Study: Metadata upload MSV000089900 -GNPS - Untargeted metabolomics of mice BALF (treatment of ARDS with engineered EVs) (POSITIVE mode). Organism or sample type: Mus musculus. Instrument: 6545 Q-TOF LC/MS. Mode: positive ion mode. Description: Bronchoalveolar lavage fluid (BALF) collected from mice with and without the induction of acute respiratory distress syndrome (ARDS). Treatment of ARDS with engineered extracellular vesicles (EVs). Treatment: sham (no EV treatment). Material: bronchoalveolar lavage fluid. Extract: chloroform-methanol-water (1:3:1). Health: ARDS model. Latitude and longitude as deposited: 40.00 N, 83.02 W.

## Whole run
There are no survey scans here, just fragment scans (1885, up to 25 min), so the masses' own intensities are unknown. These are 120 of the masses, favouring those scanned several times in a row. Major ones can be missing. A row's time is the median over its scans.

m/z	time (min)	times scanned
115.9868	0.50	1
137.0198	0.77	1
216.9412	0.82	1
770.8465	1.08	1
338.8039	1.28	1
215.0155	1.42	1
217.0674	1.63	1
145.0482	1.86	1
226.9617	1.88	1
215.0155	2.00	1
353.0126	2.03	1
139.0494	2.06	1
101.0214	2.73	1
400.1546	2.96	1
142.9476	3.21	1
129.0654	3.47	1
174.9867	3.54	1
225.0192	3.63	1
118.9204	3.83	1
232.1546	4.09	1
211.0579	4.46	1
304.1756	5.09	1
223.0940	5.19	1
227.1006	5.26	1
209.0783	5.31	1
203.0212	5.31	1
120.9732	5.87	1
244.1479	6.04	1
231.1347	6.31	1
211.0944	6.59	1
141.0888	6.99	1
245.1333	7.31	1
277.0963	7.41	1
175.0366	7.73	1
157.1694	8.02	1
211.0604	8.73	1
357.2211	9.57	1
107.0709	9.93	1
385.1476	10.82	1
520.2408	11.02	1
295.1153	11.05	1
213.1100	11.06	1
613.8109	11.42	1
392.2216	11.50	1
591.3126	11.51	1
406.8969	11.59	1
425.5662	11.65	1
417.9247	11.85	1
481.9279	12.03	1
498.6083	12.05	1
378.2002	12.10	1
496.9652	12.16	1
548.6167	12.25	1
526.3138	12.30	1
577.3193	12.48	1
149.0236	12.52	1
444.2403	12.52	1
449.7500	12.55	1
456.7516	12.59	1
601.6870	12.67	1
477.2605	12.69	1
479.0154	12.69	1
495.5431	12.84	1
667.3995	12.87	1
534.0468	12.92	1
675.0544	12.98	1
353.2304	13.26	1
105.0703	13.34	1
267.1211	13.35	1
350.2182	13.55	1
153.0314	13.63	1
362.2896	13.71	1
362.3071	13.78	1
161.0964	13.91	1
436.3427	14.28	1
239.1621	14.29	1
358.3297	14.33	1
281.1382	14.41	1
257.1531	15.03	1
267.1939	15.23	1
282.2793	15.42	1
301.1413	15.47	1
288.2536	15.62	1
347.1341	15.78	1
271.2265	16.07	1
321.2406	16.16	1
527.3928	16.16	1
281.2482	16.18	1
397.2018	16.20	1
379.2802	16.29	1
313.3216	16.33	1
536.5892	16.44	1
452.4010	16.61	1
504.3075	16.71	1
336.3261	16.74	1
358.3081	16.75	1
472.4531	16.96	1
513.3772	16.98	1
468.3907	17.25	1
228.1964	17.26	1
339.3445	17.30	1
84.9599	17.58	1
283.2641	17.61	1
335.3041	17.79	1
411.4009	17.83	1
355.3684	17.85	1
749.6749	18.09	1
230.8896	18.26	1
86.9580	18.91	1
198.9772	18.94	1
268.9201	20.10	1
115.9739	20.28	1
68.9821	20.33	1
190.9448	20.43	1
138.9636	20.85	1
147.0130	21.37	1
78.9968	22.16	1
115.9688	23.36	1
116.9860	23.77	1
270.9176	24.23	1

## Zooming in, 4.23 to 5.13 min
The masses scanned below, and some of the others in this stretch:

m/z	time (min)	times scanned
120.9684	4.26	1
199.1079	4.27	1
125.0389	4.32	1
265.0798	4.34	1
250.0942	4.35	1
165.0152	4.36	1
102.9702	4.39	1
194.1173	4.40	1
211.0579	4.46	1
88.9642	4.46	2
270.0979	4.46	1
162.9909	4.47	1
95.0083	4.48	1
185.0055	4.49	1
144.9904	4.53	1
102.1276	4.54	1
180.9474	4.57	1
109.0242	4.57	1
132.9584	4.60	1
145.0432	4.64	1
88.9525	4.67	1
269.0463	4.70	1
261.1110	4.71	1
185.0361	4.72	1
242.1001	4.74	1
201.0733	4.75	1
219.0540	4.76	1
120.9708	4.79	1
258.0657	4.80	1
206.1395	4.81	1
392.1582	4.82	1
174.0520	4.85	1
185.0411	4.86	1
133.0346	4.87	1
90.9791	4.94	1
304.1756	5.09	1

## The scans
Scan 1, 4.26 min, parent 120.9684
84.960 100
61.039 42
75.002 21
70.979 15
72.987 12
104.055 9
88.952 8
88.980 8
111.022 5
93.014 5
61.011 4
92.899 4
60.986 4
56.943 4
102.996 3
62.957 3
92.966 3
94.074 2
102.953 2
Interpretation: Likely inorganic or metal-containing ion.

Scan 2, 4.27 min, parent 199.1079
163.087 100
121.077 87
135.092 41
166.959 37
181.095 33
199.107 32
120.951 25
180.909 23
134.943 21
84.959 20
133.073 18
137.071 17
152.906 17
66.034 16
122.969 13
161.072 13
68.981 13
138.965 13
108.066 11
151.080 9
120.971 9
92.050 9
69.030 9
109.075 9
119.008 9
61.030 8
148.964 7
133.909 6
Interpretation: Best ion formula, uncertain: C9H15N2O3+.
Chance of each structure for C9H14N2O3 [M+H]+:
- 2-Methyl-3-(2',3',4'-trihydroxybutyl)pyrazine, Cc1nccnc1CC(O)C(O)CO 0.10
- 1-(3,4-diaminophenyl)propane-1,2,3-triol, Nc1ccc(C(O)C(O)CO)cc1N 0.03
- not listed 0.87
Fragment ions:
- m/z 61.030 C2H5O2+
- m/z 66.034 C4H4N+
- m/z 92.050 C6H6N+
- m/z 108.066 C3H10NO3+ loss of C6H5N
- m/z 109.075 C6H9N2+ loss of C3H6O3
- m/z 121.077 C7H9N2+ loss of C2H6O3
- m/z 135.092 C8H11N2+ loss of CH2O2 + H2O
- m/z 137.071 C7H9N2O+ loss of C2H6O2
- m/z 163.087 C9H11N2O+ loss of 2 H2O
- m/z 181.095 C9H13N2O2+ loss of H2O
- m/z 199.107 precursor

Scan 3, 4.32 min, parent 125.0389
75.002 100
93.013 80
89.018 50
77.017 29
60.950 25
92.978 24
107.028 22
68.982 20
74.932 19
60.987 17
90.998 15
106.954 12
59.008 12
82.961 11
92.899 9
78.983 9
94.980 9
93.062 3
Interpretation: Likely aluminium adduct ion: AlC2H10O4+.

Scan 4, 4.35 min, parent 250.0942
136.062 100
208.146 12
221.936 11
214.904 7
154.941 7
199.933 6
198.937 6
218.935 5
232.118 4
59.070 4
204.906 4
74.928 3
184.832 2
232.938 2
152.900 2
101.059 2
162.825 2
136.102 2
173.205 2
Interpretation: Best ion formula, uncertain: C10H12N5O3+. A better scan would help confirm this.
Chance of each structure:
- Adenosine, Nc1ncnc2c1ncn2C1OC(CO)C(O)C1O as [M+H-H2O]+ 0.26
- Nc1ncnc2c1ncn2C1OC(CO)=CC1O as [M+H]+ 0.05
- 5-(6-aminopurin-9-yl)-3-hydroxyoxolane-2-carbaldehyde, Nc1ncnc2c1ncn2C1CC(O)C(C=O)O1 as [M+H]+ 0.03
- not listed 0.66
Fragment ions:
- m/z 136.062 C5H6N5+

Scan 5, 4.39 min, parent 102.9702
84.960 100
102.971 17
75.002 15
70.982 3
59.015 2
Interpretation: Likely inorganic or metal-containing ion.

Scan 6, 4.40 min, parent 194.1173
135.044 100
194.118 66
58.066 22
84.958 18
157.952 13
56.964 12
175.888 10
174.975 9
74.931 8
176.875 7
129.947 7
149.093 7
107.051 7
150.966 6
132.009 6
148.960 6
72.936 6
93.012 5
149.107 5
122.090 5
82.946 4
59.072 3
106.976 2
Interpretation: Likely formula C11H15NO2 ([M+H]+, ion C11H16NO2+).
Fragment ions:
- m/z 58.066 C3H8N+
- m/z 135.044 C8H7O2+ loss of C3H9N
- m/z 194.118 precursor

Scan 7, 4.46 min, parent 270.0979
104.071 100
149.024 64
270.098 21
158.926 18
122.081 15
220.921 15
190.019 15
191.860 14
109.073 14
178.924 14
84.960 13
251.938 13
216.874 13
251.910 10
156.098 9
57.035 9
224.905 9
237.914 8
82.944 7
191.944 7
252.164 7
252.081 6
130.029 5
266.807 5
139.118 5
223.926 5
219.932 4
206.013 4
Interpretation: Best ion formula, uncertain: C12H16NO6+.
Fragment ions:
- m/z 57.035 C3H5O+
- m/z 104.071 C4H10NO2+
- m/z 122.081 C4H12NO3+
- m/z 149.024 C8H5O3+
- m/z 270.098 precursor

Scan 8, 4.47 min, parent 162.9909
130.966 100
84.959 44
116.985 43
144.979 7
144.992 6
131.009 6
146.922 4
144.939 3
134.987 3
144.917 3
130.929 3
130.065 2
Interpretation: Likely inorganic or metal-containing ion.

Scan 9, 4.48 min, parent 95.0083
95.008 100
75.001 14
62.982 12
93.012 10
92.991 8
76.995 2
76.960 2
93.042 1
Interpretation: Precursor loses HF to 75.001, CH4O to 62.982.

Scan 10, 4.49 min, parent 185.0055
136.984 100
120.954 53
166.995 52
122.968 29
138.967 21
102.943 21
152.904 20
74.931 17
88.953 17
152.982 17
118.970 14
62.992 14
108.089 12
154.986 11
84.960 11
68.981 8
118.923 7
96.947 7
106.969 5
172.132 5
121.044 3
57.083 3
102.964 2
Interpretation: Likely inorganic or metal-containing ion.

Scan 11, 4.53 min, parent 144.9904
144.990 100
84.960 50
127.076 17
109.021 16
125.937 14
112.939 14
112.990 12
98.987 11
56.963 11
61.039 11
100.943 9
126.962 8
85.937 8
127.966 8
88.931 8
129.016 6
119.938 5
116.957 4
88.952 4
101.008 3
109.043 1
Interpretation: Likely inorganic or metal-containing ion. A better scan would help confirm this.

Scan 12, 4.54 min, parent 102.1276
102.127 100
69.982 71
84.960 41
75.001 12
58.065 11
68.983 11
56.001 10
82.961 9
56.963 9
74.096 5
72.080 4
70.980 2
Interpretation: Likely formula C6H15N ([M+H]+, ion C6H16N+). Much of the strong signal is not assigned to this ion.

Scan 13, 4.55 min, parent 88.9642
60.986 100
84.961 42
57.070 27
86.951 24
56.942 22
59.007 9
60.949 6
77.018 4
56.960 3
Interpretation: Likely inorganic or metal-containing ion.

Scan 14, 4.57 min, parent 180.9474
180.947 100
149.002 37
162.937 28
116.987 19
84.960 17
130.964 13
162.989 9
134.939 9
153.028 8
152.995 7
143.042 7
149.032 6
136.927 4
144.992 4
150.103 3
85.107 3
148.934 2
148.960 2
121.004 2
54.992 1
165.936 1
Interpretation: Likely inorganic or metal-containing ion.

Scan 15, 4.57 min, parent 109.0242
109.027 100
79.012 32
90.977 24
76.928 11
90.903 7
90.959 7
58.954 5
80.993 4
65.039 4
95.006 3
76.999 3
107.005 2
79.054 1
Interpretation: Precursor loses C2H4 to 80.993.

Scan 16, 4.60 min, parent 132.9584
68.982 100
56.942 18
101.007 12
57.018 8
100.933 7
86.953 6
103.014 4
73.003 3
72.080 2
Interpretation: Likely inorganic or metal-containing ion.

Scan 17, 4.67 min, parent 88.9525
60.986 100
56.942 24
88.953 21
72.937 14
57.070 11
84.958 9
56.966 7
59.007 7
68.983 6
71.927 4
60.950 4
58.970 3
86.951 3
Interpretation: Likely inorganic or metal-containing ion.

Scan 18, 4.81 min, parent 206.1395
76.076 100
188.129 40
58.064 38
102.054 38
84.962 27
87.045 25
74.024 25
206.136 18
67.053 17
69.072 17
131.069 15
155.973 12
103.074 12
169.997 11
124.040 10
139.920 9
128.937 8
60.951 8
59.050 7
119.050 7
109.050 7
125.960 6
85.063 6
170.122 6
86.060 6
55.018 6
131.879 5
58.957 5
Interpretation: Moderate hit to Dexpanthenol, CC(C)(CO)C(O)C(=O)NCCCO; C9H19NO4 as [M+H]+. The formula is firmer than the structure. Compound class: Lipids and lipid-like molecules / Fatty Acyls.
Fragment ions:
- m/z 58.064 C3H8N+
- m/z 59.050 C3H7O+
- m/z 67.053 C5H7+
- m/z 69.072 C5H9+
- m/z 74.024 C2H4NO2+
- m/z 76.076 C3H10NO+
- m/z 85.063 C5H9O+
- m/z 86.060 C4H8NO+
- m/z 102.054 C4H8NO2+
- m/z 103.074 C5H11O2+
- m/z 188.129 C9H18NO3+ loss of H2O
- m/z 206.136 precursor

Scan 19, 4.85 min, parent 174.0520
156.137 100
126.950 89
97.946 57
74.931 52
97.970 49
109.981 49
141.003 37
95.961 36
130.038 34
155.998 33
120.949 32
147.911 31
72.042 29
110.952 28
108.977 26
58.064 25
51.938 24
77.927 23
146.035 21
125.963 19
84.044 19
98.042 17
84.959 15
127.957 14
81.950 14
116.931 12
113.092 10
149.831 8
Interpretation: Best ion formula, uncertain: C8H9NNaO2+. Another ion of the same compound would help confirm this. Much of the strong signal is not assigned to this ion.

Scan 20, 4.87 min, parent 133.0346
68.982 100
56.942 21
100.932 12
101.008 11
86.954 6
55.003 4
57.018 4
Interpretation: Likely magnesium adduct ion: MgC3H9O4+.

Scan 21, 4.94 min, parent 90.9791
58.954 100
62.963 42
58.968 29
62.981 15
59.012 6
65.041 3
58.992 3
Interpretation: Likely salt cluster ion.

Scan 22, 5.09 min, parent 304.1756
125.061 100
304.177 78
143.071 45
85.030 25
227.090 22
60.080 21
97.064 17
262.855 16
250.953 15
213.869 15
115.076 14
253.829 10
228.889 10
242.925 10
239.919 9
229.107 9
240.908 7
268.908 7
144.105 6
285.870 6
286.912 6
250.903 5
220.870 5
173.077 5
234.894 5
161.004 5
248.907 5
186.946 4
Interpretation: Ion formula C14H26NO6+; adduct and structure open.

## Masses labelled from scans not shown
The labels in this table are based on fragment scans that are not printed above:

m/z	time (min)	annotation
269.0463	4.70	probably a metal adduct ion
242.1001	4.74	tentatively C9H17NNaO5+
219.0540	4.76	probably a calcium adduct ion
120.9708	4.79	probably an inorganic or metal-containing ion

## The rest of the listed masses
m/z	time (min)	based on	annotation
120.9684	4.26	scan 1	probably an inorganic or metal-containing ion
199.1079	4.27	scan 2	tentatively C9H15N2O3+
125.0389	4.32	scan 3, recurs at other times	probably an aluminium adduct ion (perhaps background, or a peak's tail)
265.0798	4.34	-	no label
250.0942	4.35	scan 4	tentatively C10H12N5O3+
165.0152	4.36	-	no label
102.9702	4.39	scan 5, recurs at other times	probably an inorganic or metal-containing ion (perhaps background, or a peak's tail)
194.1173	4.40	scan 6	probably C11H15NO2 [M+H]+
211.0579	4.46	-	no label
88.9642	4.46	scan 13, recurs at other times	probably an inorganic or metal-containing ion (perhaps background, or a peak's tail)
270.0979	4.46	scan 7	tentatively C12H16NO6+
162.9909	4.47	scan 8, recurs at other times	probably an inorganic or metal-containing ion (perhaps background, or a peak's tail)
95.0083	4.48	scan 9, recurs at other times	no label (perhaps background, or a peak's tail)
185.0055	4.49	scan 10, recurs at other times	probably an inorganic or metal-containing ion (perhaps background, or a peak's tail)
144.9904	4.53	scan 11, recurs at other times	probably an inorganic or metal-containing ion (perhaps background, or a peak's tail)
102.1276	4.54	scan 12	probably C6H15N [M+H]+ (the spectrum may be mixed)
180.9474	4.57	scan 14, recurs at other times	probably an inorganic or metal-containing ion (perhaps background, or a peak's tail)
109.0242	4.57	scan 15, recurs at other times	no label (perhaps background, or a peak's tail)
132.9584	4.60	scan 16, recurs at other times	probably an inorganic or metal-containing ion (perhaps background, or a peak's tail)
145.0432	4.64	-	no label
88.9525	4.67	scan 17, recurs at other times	probably an inorganic or metal-containing ion (perhaps background, or a peak's tail)
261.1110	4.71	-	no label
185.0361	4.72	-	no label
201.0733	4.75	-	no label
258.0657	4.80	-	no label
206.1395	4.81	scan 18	tentatively Dexpanthenol or an isomer, C9H19NO4 [M+H]+
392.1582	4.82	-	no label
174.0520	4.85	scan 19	tentatively C8H9NNaO2+ (the spectrum may be mixed)
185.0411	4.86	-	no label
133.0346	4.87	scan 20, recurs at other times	probably a magnesium adduct ion (perhaps background, or a peak's tail)
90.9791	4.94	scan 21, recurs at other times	probably a salt cluster ion (perhaps background, or a peak's tail)
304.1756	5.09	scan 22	probably C14H26NO6+